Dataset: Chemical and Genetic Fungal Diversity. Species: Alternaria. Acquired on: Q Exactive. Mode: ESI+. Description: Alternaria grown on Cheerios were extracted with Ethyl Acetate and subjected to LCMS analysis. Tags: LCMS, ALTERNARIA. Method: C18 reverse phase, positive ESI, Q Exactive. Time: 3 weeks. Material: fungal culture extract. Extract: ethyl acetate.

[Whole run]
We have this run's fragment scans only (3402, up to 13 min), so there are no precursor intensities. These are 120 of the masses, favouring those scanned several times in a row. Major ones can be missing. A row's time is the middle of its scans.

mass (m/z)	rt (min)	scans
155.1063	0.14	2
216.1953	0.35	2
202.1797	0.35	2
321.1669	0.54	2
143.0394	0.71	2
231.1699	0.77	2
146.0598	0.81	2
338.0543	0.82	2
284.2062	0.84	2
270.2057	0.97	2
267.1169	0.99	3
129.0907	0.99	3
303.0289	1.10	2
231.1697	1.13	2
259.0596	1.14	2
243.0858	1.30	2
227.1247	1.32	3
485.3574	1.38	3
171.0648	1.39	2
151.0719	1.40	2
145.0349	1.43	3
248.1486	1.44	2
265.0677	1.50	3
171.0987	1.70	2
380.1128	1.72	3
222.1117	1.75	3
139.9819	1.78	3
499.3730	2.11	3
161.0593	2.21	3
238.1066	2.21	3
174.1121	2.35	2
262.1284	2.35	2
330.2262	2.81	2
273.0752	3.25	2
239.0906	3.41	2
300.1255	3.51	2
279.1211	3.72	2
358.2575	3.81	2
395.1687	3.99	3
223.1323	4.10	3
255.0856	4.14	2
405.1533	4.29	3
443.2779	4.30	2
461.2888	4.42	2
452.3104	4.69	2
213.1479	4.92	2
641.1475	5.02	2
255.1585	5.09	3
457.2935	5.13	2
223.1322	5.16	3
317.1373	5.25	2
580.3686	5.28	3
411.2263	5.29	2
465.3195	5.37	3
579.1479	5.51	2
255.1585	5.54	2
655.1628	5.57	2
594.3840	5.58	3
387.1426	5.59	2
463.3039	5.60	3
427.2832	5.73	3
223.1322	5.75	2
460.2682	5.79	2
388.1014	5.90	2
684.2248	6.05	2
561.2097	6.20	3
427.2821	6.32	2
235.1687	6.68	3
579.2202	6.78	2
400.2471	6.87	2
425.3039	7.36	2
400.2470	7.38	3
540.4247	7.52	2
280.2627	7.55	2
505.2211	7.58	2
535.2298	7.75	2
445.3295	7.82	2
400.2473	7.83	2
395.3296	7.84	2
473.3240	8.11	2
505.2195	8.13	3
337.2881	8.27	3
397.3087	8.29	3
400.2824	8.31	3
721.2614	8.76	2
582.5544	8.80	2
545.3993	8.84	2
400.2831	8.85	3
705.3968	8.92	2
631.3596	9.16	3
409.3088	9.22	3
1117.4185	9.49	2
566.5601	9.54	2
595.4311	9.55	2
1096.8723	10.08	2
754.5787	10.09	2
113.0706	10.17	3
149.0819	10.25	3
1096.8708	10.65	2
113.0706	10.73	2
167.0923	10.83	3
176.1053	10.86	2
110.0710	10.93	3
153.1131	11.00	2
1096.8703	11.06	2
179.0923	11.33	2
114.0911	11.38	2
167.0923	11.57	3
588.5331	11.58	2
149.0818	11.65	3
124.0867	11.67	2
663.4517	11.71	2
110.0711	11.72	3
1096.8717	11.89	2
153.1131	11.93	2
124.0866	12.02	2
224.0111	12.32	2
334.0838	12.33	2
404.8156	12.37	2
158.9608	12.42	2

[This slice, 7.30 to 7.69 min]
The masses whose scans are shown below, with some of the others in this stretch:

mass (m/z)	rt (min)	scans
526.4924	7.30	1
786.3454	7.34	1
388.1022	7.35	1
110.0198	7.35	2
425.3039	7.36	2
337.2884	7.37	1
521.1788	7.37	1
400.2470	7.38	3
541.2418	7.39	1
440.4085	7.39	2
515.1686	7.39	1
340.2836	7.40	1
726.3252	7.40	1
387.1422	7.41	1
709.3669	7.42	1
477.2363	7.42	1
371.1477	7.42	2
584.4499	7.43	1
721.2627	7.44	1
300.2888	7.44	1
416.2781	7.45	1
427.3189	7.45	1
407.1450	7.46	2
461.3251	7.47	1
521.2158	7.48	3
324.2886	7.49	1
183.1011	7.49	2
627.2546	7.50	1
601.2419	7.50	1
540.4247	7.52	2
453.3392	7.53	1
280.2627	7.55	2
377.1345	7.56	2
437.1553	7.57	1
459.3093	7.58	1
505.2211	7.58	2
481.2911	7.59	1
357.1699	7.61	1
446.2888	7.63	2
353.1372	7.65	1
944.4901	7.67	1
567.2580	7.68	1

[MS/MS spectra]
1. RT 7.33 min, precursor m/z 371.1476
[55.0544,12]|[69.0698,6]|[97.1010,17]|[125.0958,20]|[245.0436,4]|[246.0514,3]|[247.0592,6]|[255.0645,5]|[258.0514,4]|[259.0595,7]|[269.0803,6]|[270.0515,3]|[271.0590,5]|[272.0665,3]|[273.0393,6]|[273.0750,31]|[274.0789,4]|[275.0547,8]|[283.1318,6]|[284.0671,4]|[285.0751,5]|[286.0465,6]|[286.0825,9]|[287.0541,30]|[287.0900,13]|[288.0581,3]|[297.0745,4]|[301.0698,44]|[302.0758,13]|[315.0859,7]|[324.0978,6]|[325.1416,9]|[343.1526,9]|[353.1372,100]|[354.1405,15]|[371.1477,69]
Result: Ion formula C21H23O6+; adduct and structure open.

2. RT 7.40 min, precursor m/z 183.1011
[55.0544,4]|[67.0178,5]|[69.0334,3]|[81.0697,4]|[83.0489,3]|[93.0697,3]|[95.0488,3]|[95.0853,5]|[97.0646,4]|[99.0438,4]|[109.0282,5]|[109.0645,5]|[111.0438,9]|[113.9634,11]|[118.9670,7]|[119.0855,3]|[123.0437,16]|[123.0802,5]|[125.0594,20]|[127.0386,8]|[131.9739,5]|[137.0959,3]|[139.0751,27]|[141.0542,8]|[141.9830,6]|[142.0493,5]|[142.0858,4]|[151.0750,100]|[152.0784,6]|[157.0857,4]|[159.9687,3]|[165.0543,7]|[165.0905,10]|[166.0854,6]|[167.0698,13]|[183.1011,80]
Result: Likely formula C10H14O3 ([M+H]+, ion C10H15O3+).

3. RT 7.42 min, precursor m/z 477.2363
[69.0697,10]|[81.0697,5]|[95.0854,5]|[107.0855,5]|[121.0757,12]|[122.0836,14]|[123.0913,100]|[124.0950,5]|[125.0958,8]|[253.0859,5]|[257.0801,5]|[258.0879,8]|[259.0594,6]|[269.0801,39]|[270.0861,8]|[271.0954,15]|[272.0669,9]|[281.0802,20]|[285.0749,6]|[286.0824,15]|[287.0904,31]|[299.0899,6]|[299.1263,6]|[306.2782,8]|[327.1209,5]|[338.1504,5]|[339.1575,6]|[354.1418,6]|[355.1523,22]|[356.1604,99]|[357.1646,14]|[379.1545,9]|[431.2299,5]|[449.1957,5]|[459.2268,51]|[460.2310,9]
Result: The ion is best explained as C28H33N2O5+.

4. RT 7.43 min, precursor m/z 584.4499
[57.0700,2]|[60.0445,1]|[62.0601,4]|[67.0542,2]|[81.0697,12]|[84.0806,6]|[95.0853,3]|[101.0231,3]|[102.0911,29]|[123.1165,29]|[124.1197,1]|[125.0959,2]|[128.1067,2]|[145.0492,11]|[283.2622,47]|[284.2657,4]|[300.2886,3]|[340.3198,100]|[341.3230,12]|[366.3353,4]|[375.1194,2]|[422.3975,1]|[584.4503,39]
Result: Likely formula C33H61NO7 ([M+H]+, ion C33H62NO7+). Likely class: Fatty Acyls.
Candidates for C33H61NO7 [M+H]+, with the chance of each: CCCCCCCCCCCCCCCC(=O)OCCN1C(C)(C)CC(OC(=O)CCC(=O)OCCO)CC1(C)C (in silico): 0.19; other: 0.81

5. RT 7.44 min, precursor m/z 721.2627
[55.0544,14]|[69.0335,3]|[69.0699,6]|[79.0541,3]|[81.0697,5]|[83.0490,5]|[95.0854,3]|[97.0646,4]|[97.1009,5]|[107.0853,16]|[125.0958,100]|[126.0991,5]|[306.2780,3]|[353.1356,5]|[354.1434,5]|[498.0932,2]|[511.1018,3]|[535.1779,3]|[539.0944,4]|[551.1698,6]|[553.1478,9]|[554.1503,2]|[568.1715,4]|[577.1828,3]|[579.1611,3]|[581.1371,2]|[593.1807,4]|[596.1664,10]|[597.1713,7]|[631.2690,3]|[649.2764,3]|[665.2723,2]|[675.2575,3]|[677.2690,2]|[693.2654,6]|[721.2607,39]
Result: Small ions: 125.0958 C8H13O+, 107.0853 C8H11+, 83.0490 C5H7O+, 69.0699 C5H9+, 55.0544 C4H7+. Tentative formulas, best first: C34H45N2O13S+, score 0.12. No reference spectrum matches.

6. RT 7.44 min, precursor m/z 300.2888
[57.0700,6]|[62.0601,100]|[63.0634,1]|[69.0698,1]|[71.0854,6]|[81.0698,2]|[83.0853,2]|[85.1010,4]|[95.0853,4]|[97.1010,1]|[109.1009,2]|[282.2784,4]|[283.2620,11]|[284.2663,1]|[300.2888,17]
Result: Palmitoylethanolamide, C18H37NO2, [M+H]+, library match (level 2). SMILES CCCCCCCCCCCCCCCC(=O)NCCO Lipid shorthand: NAE 16:0. Chain, branch and double-bond positions are not determined.

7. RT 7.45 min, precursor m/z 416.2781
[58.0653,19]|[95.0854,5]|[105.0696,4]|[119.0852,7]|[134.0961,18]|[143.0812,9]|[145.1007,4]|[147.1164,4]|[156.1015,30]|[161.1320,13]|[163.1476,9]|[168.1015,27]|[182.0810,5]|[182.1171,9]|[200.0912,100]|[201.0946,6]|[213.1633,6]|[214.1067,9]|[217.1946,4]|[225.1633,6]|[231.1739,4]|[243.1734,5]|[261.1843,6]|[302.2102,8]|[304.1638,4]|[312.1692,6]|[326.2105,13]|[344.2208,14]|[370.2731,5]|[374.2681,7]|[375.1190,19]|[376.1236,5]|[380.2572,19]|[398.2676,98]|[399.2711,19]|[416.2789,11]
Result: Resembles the [M+H]+ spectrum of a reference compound (CCC(C)c1c(O)c(C(=O)C2C3C(C)CC(C)CC3C=CC2C2(C)OC2C)c(O)n1C, m/z 430.2952); the precursor differs by -CH2. (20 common, 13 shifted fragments) Likely C25H37NO4, observed as [M+H]+. Suggests one CH2 fewer (demethylated form or lower homolog). The scaffold is a hypothesis.

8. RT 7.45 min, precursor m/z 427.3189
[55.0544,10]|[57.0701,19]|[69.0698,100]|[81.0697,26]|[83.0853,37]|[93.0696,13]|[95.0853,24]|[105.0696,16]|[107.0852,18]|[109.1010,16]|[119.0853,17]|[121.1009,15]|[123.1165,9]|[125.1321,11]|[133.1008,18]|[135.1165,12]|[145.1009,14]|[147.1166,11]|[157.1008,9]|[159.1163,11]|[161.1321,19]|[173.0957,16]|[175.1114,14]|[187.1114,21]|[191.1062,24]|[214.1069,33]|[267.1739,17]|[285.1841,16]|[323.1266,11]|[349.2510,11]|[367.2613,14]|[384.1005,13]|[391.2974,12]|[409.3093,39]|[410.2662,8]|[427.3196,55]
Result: Ion formula C28H43O3+; adduct and structure open. Likely class: Steroids and steroid derivatives.

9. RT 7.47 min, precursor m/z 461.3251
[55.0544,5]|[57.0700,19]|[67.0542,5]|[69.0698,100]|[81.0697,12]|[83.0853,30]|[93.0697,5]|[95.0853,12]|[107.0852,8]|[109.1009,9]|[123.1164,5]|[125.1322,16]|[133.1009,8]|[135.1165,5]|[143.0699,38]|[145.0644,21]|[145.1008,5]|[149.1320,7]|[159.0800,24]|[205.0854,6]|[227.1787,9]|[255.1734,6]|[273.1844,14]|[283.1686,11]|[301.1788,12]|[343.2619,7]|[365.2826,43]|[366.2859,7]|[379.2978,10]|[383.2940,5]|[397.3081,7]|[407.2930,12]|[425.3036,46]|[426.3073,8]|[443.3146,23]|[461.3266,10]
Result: Ion formula C28H45O5+; adduct and structure open.

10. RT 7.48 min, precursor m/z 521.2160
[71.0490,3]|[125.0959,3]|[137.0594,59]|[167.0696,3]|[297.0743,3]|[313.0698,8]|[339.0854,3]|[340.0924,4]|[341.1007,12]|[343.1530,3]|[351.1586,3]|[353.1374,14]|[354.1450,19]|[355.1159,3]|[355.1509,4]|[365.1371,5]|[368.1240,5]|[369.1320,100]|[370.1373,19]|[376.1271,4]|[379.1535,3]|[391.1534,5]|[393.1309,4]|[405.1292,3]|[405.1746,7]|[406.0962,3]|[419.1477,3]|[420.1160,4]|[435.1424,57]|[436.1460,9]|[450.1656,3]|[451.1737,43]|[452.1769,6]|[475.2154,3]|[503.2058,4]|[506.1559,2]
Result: Best ion formula, uncertain: C30H33O8+.

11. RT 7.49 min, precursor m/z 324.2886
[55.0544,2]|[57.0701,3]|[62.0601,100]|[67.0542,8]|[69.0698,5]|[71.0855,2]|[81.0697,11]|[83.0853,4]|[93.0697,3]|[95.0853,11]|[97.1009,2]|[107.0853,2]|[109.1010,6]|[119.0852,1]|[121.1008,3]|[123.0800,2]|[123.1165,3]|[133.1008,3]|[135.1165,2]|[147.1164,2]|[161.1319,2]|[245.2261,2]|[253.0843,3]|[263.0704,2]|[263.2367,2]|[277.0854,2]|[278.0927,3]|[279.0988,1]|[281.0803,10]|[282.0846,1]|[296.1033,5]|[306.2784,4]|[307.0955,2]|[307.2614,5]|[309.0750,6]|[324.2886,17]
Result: Lipid NAE 18:2 (C20H37NO2, [M+H]+); chains and positions are not fixed.

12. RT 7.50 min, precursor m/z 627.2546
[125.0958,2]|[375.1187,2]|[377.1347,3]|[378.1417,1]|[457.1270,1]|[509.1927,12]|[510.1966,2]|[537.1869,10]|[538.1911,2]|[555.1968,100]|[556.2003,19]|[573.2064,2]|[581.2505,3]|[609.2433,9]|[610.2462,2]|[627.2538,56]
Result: No formula scored well. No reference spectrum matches.

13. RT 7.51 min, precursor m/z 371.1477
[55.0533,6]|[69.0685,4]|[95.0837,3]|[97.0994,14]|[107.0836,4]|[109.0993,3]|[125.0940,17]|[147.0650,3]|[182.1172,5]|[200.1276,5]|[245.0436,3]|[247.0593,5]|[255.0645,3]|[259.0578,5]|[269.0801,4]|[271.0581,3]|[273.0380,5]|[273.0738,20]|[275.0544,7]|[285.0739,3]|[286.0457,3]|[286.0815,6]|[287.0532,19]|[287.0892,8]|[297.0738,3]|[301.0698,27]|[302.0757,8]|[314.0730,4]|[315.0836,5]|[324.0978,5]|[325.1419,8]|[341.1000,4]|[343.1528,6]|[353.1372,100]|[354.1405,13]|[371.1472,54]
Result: Neutral losses: H2O to 353.1372. Likely formula C21H22O6 ([M+H]+, ion C21H23O6+).

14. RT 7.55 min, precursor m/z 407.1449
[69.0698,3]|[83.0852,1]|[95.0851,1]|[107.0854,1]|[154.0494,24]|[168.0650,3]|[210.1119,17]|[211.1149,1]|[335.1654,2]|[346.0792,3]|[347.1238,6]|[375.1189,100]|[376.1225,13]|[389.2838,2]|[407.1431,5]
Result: Neutral losses: CH4O to 375.1189. Small ions: 154.0494 C7H8NO3+. Tentative formulas, best first: C20H27N2O3S2+, score 0.32. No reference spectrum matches.

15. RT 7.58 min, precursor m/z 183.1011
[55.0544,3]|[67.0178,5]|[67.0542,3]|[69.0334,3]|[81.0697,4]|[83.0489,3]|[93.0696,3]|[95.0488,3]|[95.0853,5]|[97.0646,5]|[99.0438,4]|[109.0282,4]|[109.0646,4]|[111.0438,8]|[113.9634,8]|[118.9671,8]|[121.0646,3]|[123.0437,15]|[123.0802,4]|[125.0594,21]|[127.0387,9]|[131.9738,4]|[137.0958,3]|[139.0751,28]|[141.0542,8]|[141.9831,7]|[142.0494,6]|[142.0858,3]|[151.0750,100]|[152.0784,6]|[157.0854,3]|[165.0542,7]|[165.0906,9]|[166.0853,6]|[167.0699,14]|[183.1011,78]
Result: Ion formula C10H15O3+; adduct and structure open.

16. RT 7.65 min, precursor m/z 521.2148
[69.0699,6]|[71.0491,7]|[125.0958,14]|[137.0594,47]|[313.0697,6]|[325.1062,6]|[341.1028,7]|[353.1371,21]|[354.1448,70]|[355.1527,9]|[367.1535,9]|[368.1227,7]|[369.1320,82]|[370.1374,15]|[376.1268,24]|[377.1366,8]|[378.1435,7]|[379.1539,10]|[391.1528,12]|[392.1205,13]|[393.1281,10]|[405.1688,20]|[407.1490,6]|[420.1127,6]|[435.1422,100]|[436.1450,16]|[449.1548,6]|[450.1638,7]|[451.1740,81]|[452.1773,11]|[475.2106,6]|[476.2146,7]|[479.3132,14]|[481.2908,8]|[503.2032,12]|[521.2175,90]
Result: Neutral losses: H2O to 503.2032. Best ion formula, uncertain: C30H33O8+.

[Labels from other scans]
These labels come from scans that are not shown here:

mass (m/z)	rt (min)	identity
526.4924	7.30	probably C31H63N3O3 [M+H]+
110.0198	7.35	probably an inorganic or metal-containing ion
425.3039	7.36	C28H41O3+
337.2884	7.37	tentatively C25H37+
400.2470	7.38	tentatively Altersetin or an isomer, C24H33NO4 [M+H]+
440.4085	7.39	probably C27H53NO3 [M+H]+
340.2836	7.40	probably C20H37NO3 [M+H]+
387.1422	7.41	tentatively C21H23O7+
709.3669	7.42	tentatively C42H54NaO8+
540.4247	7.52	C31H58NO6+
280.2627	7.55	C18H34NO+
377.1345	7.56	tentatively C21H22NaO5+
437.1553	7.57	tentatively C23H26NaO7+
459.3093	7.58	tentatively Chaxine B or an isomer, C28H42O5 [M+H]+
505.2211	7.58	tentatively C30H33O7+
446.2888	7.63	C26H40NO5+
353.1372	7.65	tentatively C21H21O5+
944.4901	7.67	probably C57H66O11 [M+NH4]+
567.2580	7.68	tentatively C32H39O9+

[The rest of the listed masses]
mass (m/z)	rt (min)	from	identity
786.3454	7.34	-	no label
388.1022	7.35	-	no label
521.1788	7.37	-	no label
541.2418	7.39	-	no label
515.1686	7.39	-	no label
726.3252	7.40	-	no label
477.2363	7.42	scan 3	C28H33N2O5+
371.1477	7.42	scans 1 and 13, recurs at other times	probably C21H22O6 [M+H]+ (perhaps background, or a peak's tail)
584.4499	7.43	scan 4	probably C33H61NO7 [M+H]+
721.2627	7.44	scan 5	no label
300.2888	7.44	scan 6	putatively Palmitoylethanolamide or an isomer, C18H37NO2 [M+H]+
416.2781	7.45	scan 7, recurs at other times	probably C25H37NO4 [M+H]+ (perhaps background, or a peak's tail)
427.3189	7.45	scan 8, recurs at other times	C28H43O3+ (perhaps background, or a peak's tail)
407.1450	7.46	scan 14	no label
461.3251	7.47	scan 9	C28H45O5+
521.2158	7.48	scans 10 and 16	tentatively C30H33O8+
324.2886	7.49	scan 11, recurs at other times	NAE 18:2, C20H37NO2 [M+H]+ (perhaps background, or a peak's tail)
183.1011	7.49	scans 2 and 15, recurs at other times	probably C10H14O3 [M+H]+ (perhaps background, or a peak's tail)
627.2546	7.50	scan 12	no label
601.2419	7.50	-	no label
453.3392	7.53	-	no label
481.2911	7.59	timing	probably [M+Na]+ of the molecule that gives 459.3093 (tentatively Chaxine B or an isomer)
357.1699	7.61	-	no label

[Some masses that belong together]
- At 7.58 min, 2 masses probably come from one molecule, tentatively Chaxine B or an isomer (C28H42O5): 459.3093 [M+H]+ and 481.2911 [M+Na]+.